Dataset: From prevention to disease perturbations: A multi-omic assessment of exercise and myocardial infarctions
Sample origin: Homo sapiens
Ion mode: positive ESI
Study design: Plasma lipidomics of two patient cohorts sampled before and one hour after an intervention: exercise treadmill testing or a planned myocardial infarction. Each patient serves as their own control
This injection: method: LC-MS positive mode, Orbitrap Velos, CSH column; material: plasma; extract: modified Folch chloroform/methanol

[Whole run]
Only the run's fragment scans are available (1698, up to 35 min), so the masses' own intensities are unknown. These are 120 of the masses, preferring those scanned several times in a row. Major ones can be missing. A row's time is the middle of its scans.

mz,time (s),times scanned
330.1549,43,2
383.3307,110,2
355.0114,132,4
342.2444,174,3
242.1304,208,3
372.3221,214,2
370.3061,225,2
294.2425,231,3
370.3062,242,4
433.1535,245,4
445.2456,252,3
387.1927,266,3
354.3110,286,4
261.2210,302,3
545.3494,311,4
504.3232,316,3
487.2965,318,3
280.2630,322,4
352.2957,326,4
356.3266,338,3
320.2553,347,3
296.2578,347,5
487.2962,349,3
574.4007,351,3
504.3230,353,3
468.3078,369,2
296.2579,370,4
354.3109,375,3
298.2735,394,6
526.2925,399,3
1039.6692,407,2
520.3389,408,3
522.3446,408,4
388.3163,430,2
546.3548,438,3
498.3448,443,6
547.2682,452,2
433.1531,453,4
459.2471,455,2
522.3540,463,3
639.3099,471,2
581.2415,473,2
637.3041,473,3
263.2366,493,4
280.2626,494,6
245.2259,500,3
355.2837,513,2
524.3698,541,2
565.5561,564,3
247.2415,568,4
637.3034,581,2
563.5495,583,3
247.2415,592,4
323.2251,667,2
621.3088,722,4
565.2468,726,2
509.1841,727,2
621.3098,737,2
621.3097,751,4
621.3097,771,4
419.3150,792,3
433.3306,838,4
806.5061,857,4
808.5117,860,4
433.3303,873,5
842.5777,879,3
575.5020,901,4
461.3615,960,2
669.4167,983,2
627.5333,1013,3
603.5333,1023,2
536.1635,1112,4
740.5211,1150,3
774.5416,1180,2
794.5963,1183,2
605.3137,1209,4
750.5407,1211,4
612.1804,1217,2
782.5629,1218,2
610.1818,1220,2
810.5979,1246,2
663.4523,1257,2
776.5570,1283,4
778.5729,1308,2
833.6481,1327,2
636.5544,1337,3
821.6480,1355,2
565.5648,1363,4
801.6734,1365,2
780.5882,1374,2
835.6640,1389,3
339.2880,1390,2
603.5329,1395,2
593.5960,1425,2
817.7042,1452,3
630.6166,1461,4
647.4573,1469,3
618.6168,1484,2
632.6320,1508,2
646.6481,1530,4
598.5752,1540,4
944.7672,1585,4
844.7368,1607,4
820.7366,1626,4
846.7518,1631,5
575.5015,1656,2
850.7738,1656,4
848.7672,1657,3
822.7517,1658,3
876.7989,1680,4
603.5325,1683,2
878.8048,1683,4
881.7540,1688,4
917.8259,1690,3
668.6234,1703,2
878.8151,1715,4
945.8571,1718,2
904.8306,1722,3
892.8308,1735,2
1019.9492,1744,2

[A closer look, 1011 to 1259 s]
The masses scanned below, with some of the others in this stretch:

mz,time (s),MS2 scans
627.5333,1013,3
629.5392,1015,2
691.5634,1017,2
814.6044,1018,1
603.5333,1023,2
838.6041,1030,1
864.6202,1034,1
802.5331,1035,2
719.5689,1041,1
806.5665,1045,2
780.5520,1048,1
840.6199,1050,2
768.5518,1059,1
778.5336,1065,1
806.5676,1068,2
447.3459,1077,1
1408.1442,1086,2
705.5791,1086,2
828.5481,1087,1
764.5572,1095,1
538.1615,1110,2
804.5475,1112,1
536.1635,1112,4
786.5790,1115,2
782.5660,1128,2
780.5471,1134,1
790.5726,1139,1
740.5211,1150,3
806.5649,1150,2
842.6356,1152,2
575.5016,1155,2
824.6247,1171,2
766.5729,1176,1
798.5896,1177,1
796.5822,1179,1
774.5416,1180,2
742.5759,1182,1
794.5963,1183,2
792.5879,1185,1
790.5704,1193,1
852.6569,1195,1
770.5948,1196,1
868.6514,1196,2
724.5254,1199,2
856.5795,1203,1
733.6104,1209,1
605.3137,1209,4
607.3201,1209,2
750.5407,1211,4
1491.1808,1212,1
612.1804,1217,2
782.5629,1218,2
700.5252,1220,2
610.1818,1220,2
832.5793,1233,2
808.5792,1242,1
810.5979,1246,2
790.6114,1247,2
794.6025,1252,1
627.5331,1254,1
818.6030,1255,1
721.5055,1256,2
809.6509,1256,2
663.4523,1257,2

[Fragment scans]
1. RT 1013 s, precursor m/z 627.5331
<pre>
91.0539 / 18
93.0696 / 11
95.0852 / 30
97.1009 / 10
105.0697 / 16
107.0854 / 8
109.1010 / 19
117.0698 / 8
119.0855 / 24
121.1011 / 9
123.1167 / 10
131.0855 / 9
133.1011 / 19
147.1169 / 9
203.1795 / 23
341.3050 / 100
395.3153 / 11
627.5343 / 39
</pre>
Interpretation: Ion formula C41H71O4+; adduct and structure open. Confidence 0.96. Likely class: Glycerolipids.
Peak assignments:
627.5343 precursor
395.3153 C24H43O4+
341.3050 C21H41O3+
203.1795 C15H23+
147.1169 C11H15+
133.1011 C10H13+
131.0855 C10H11+
123.1167 C9H15+
121.1011 C9H13+
119.0855 C9H11+
117.0698 C9H9+
109.1010 C8H13+
107.0854 C8H11+
105.0697 C8H9+
97.1009 C7H13+
95.0852 C7H11+
93.0696 C7H9+
91.0539 C7H7+

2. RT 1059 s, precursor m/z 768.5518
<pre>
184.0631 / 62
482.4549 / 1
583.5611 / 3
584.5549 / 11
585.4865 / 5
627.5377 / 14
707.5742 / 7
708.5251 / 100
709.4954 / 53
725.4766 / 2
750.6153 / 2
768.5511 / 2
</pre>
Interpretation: Ion formula probably C43H79NO8P+. Much of the strong signal is not assigned to this ion.

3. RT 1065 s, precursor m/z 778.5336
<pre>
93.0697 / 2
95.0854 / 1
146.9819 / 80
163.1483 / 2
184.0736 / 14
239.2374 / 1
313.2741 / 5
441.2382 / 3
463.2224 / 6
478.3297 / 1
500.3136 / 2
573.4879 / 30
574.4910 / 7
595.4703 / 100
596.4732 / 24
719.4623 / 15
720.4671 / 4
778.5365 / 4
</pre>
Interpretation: Ion formula probably C42H78NNaO8P+. Confidence 0.51. Likely class: Glycerophospholipids.
Peak assignments:
778.5365 precursor
719.4623 C39H69NaO8P+
573.4879 C37H65O4+
463.2224 C23H37NaO6P+
313.2741 C19H37O3+
146.9819 C2H5NaO4P+

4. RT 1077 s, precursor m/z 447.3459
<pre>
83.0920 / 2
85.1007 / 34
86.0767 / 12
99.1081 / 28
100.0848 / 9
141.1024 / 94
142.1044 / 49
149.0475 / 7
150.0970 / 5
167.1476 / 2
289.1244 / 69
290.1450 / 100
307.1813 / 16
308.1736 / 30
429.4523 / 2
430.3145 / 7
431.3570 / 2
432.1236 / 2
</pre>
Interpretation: Ion formula probably C28H47O4+. This scan alone may not settle the call. Much of the strong signal is not assigned to this ion.

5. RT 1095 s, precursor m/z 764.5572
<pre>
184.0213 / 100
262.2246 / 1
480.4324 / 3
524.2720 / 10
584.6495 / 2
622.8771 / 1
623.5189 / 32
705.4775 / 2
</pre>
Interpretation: Ion formula probably C44H79NO7P+. This scan alone may not settle the call. Much of the strong signal is not assigned to this ion.

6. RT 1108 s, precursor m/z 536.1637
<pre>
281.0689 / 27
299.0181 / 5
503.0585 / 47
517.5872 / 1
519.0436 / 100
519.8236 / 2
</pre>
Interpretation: Likely siloxane background ion. This scan alone may not settle the call. Confidence 0.93.

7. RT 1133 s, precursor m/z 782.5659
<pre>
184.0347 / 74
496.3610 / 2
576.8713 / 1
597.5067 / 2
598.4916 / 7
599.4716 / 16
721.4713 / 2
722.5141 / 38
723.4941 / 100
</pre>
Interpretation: Tentatively the lipid PC 34:1 (C42H82NO8P, [M+Na]+). Confidence 0.59.
Peak assignments:
723.4941 C39H73NaO8P+
598.4916 C33H70NNaO4P+

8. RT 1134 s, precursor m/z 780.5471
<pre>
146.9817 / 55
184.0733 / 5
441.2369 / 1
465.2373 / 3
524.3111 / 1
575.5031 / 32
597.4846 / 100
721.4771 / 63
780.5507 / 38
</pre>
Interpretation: Ion C42H80NNaO8P+, likely [M+Na]+ of C42H80NO8P; structure open. Confidence 0.83. Likely class: Glycerophospholipids.
Peak assignments:
780.5507 precursor
721.4771 C39H71NaO8P+
575.5031 C37H67O4+
146.9817 C2H5NaO4P+

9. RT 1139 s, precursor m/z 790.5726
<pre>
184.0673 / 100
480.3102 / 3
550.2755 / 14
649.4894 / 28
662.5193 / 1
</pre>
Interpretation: Ion formula probably C46H81NO7P+. Much of the strong signal is not assigned to this ion.

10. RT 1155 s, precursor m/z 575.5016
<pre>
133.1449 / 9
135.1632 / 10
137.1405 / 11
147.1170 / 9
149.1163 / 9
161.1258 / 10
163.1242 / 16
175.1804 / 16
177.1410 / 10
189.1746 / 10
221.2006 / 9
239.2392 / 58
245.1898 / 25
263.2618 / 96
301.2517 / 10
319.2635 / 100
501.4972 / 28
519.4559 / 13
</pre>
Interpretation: Ion formula C37H67O4+; adduct and structure open.

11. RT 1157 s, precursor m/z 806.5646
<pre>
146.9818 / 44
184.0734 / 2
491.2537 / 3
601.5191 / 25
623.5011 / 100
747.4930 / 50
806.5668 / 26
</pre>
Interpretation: Probably PC 36:3, C44H82NO8P, as [M+Na]+. Confidence 0.83.
Peak assignments:
806.5668 precursor
747.4930 C41H73NaO8P+
601.5191 C39H69O4+
146.9818 C2H5NaO4P+

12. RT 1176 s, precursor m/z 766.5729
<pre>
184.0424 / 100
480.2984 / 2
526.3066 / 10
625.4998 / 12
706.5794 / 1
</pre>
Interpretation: Ion formula probably C44H81NO7P+.

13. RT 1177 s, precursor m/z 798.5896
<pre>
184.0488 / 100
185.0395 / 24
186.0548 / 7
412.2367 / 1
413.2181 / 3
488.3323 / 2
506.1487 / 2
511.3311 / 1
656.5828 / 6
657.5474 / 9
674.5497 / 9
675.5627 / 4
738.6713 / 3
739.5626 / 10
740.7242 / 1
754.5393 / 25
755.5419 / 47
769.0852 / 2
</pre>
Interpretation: Tentatively the lipid PE 40:4 (C45H82NO8P, [M+H]+). What was isolated is the M+2 isotope of that ion. Confidence 0.67.

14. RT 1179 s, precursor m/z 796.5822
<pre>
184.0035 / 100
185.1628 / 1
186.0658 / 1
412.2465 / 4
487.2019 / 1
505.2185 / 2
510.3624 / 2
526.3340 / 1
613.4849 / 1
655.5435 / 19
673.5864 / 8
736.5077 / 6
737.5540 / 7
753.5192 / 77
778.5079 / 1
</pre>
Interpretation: Ion C45H83NO8P+, likely [M+H]+ of C45H82NO8P; structure open. Confidence 0.83. Likely class: Glycerophospholipids. This scan alone may not settle the call.
Peak assignments:
655.5435 C39H76O5P+
412.2465 C18H39NO7P+

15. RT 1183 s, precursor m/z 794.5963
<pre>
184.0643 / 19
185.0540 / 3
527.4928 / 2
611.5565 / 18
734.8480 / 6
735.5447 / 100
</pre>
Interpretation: Ion formula probably C46H83NO7P+. What was isolated is the M+2 isotope of that ion.

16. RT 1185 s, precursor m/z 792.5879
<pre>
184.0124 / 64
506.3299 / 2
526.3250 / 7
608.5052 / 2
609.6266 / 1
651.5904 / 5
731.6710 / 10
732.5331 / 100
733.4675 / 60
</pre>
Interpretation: Ion formula probably C46H83NO7P+. Confidence 0.81. Likely class: Glycerophospholipids.
Peak assignments:
732.5331 C43H75NO6P+

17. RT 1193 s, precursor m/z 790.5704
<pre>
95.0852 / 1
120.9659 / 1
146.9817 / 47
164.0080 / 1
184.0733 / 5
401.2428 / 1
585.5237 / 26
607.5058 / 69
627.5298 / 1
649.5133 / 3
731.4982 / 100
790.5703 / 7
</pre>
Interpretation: Ion C44H82NNaO7P+, likely [M+Na]+ of C44H82NO7P; structure open. Confidence 0.75. Likely class: Glycerophospholipids.
Peak assignments:
790.5703 precursor
731.4982 C41H73NaO7P+
146.9817 C2H5NaO4P+

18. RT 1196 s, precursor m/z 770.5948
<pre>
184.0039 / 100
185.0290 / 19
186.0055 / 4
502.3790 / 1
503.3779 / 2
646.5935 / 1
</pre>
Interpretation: Ion formula probably C44H83NO7P+. What was isolated is the M+2 isotope of that ion.

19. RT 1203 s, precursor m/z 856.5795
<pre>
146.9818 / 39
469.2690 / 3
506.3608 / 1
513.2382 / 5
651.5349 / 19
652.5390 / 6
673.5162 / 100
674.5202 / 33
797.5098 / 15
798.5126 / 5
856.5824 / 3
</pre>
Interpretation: Tentatively the lipid PC 40:6 (C48H84NO8P, [M+Na]+). Confidence 0.61.
Peak assignments:
856.5824 precursor
797.5098 C45H75NaO8P+
651.5349 C43H71O4+
513.2382 C27H39NaO6P+
146.9818 C2H5NaO4P+

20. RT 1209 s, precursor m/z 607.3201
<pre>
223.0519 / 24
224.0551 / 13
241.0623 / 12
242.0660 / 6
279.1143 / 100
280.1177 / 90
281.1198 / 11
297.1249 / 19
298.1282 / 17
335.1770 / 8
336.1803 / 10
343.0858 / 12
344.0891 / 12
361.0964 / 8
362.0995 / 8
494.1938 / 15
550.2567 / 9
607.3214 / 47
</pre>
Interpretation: Ion formula probably C33H51O6P2+. What was isolated is the M+2 isotope of that ion.

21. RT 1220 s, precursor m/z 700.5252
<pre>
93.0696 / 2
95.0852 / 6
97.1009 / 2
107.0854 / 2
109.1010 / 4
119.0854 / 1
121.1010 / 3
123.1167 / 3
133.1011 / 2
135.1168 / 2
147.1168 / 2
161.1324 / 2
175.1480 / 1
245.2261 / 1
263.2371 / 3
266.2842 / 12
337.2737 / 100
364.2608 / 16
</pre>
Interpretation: [M+H]+ of PE O-34:3, C39H74NO7P; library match, given at the level the spectrum supports. Only the total of carbons and double bonds is known. Class: ether phosphatidylethanolamine.
Peak assignments:
364.2608 C18H39NO4P+
337.2737 C21H37O3+
266.2842 C18H36N+
263.2371 C18H31O+
245.2261 C18H29+
175.1480 C13H19+
161.1324 C12H17+
147.1168 C11H15+
135.1168 C10H15+
133.1011 C10H13+
123.1167 C9H15+
121.1010 C9H13+
119.0854 C9H11+
109.1010 C8H13+
107.0854 C8H11+
97.1009 C7H13+
95.0852 C7H11+
93.0696 C7H9+

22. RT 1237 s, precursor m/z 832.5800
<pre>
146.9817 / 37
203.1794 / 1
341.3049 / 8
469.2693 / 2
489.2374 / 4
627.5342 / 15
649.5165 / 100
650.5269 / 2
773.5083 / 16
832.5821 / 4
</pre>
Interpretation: Tentatively the lipid PC 38:4 (C46H84NO8P, [M+Na]+). Confidence 0.50.
Peak assignments:
832.5821 precursor
773.5083 C43H75NaO8P+
489.2374 C25H39NaO6P+
341.3049 C21H41O3+
146.9817 C2H5NaO4P+

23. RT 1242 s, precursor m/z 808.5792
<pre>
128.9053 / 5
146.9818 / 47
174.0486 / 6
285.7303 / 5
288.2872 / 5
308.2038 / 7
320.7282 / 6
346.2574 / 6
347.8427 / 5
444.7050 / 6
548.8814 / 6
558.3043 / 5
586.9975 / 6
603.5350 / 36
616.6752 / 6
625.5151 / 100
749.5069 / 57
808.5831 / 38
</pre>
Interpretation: Ion formula probably C44H84NNaO8P+. Confidence 0.75. Likely class: Glycerophospholipids. This scan alone may not settle the call.
Peak assignments:
808.5831 precursor
749.5069 C41H75NaO8P+
603.5350 C39H71O4+
146.9818 C2H5NaO4P+

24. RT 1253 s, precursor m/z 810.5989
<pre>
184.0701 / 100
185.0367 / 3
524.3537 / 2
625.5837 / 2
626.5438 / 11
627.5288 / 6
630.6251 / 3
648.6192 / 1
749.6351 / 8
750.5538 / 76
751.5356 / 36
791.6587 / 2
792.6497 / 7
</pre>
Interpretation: Ion formula C46H85NO8P+; adduct and structure open.

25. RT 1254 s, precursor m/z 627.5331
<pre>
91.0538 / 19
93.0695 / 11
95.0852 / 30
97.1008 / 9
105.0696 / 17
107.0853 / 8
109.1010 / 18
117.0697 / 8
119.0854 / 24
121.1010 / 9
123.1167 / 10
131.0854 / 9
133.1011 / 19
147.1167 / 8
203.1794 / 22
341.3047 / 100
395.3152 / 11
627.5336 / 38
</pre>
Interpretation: Ion formula C41H71O4+; adduct and structure open. Confidence 0.96. Likely class: Glycerolipids.
Peak assignments:
627.5336 precursor
395.3152 C24H43O4+
341.3047 C21H41O3+
203.1794 C15H23+
147.1167 C11H15+
133.1011 C10H13+
131.0854 C10H11+
123.1167 C9H15+
121.1010 C9H13+
119.0854 C9H11+
117.0697 C9H9+
109.1010 C8H13+
107.0853 C8H11+
105.0696 C8H9+
97.1008 C7H13+
95.0852 C7H11+
93.0695 C7H9+
91.0538 C7H7+

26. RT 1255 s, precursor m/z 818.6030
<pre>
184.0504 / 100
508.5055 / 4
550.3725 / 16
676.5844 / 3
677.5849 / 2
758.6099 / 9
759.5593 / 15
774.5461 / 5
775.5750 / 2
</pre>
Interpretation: Ion formula probably C48H85NO7P+. This scan alone may not settle the call. Confidence 0.80.

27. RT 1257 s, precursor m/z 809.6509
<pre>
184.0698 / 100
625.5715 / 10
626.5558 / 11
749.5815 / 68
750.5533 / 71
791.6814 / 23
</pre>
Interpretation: Ion formula probably C47H90N2O6P+.

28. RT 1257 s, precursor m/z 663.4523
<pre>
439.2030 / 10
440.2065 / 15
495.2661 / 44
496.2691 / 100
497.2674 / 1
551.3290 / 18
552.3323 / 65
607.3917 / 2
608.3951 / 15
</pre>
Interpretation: Likely Tris(2,4-di-tert-butylphenyl)phosphate, CC(C)(C)c1ccc(OP(=O)(Oc2ccc(C(C)(C)C)cc2C(C)(C)C)Oc2ccc(C(C)(C)C)cc2C(C)(C)C)c(C(C)(C)C)c1 (C42H63O4P, [M+H]+).

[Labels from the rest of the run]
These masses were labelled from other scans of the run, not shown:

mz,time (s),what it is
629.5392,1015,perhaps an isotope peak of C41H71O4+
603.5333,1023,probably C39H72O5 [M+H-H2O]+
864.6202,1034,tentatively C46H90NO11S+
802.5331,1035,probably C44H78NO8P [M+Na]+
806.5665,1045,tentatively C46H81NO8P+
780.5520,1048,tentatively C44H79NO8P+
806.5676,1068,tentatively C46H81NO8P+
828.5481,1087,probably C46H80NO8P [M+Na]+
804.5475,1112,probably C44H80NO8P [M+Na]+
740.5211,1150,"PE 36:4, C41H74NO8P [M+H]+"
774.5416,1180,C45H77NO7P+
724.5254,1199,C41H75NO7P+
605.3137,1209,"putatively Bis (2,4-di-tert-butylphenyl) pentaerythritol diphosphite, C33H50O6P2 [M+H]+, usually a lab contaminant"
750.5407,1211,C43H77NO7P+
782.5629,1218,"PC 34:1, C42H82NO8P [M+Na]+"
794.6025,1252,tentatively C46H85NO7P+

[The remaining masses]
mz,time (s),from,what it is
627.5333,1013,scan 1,C41H71O4+
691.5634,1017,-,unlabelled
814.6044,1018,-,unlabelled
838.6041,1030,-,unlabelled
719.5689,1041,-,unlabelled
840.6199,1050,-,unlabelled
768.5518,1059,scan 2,tentatively C43H79NO8P+ (the spectrum may be mixed)
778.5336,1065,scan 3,tentatively C42H78NNaO8P+
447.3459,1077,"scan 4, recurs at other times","tentatively C28H47O4+ (the spectrum may be mixed) (perhaps background, or a peak's tail)"
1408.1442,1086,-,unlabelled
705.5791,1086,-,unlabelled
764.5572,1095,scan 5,tentatively C44H79NO7P+ (the spectrum may be mixed)
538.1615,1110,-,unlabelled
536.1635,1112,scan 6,probably a siloxane background ion
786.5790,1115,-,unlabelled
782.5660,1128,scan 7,"tentatively PC 34:1, C42H82NO8P [M+Na]+"
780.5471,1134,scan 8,probably C42H80NO8P [M+Na]+
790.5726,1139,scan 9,tentatively C46H81NO7P+ (the spectrum may be mixed)
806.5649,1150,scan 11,"likely PC 36:3, C44H82NO8P [M+Na]+"
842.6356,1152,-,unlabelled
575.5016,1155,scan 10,probably C37H67O4+
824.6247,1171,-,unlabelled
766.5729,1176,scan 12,tentatively C44H81NO7P+
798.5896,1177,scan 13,perhaps an isotope peak of C45H83NO8P+
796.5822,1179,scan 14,probably C45H82NO8P [M+H]+
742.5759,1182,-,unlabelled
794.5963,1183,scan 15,perhaps an isotope peak of C46H83NO7P+
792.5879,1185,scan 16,tentatively C46H83NO7P+
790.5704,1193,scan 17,probably C44H82NO7P [M+Na]+
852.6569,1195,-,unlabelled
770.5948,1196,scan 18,perhaps an isotope peak of C44H83NO7P+
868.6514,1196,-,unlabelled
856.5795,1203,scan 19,"tentatively PC 40:6, C48H84NO8P [M+Na]+"
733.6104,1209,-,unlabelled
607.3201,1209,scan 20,perhaps an isotope peak of C33H51O6P2+
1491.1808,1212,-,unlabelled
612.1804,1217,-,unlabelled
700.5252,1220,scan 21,"putatively PE O-34:3, C39H74NO7P [M+H]+"
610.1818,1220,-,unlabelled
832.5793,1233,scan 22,"tentatively PC 38:4, C46H84NO8P [M+Na]+"
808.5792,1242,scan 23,tentatively C44H84NNaO8P+
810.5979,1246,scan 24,probably C46H85NO8P+
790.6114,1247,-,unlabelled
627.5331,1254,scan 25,C41H71O4+
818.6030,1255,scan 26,tentatively C48H85NO7P+
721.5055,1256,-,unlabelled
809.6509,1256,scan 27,tentatively C47H90N2O6P+
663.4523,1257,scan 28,"likely Tris(2,4-di-tert-butylphenyl)phosphate, C42H63O4P [M+H]+, usually a lab contaminant"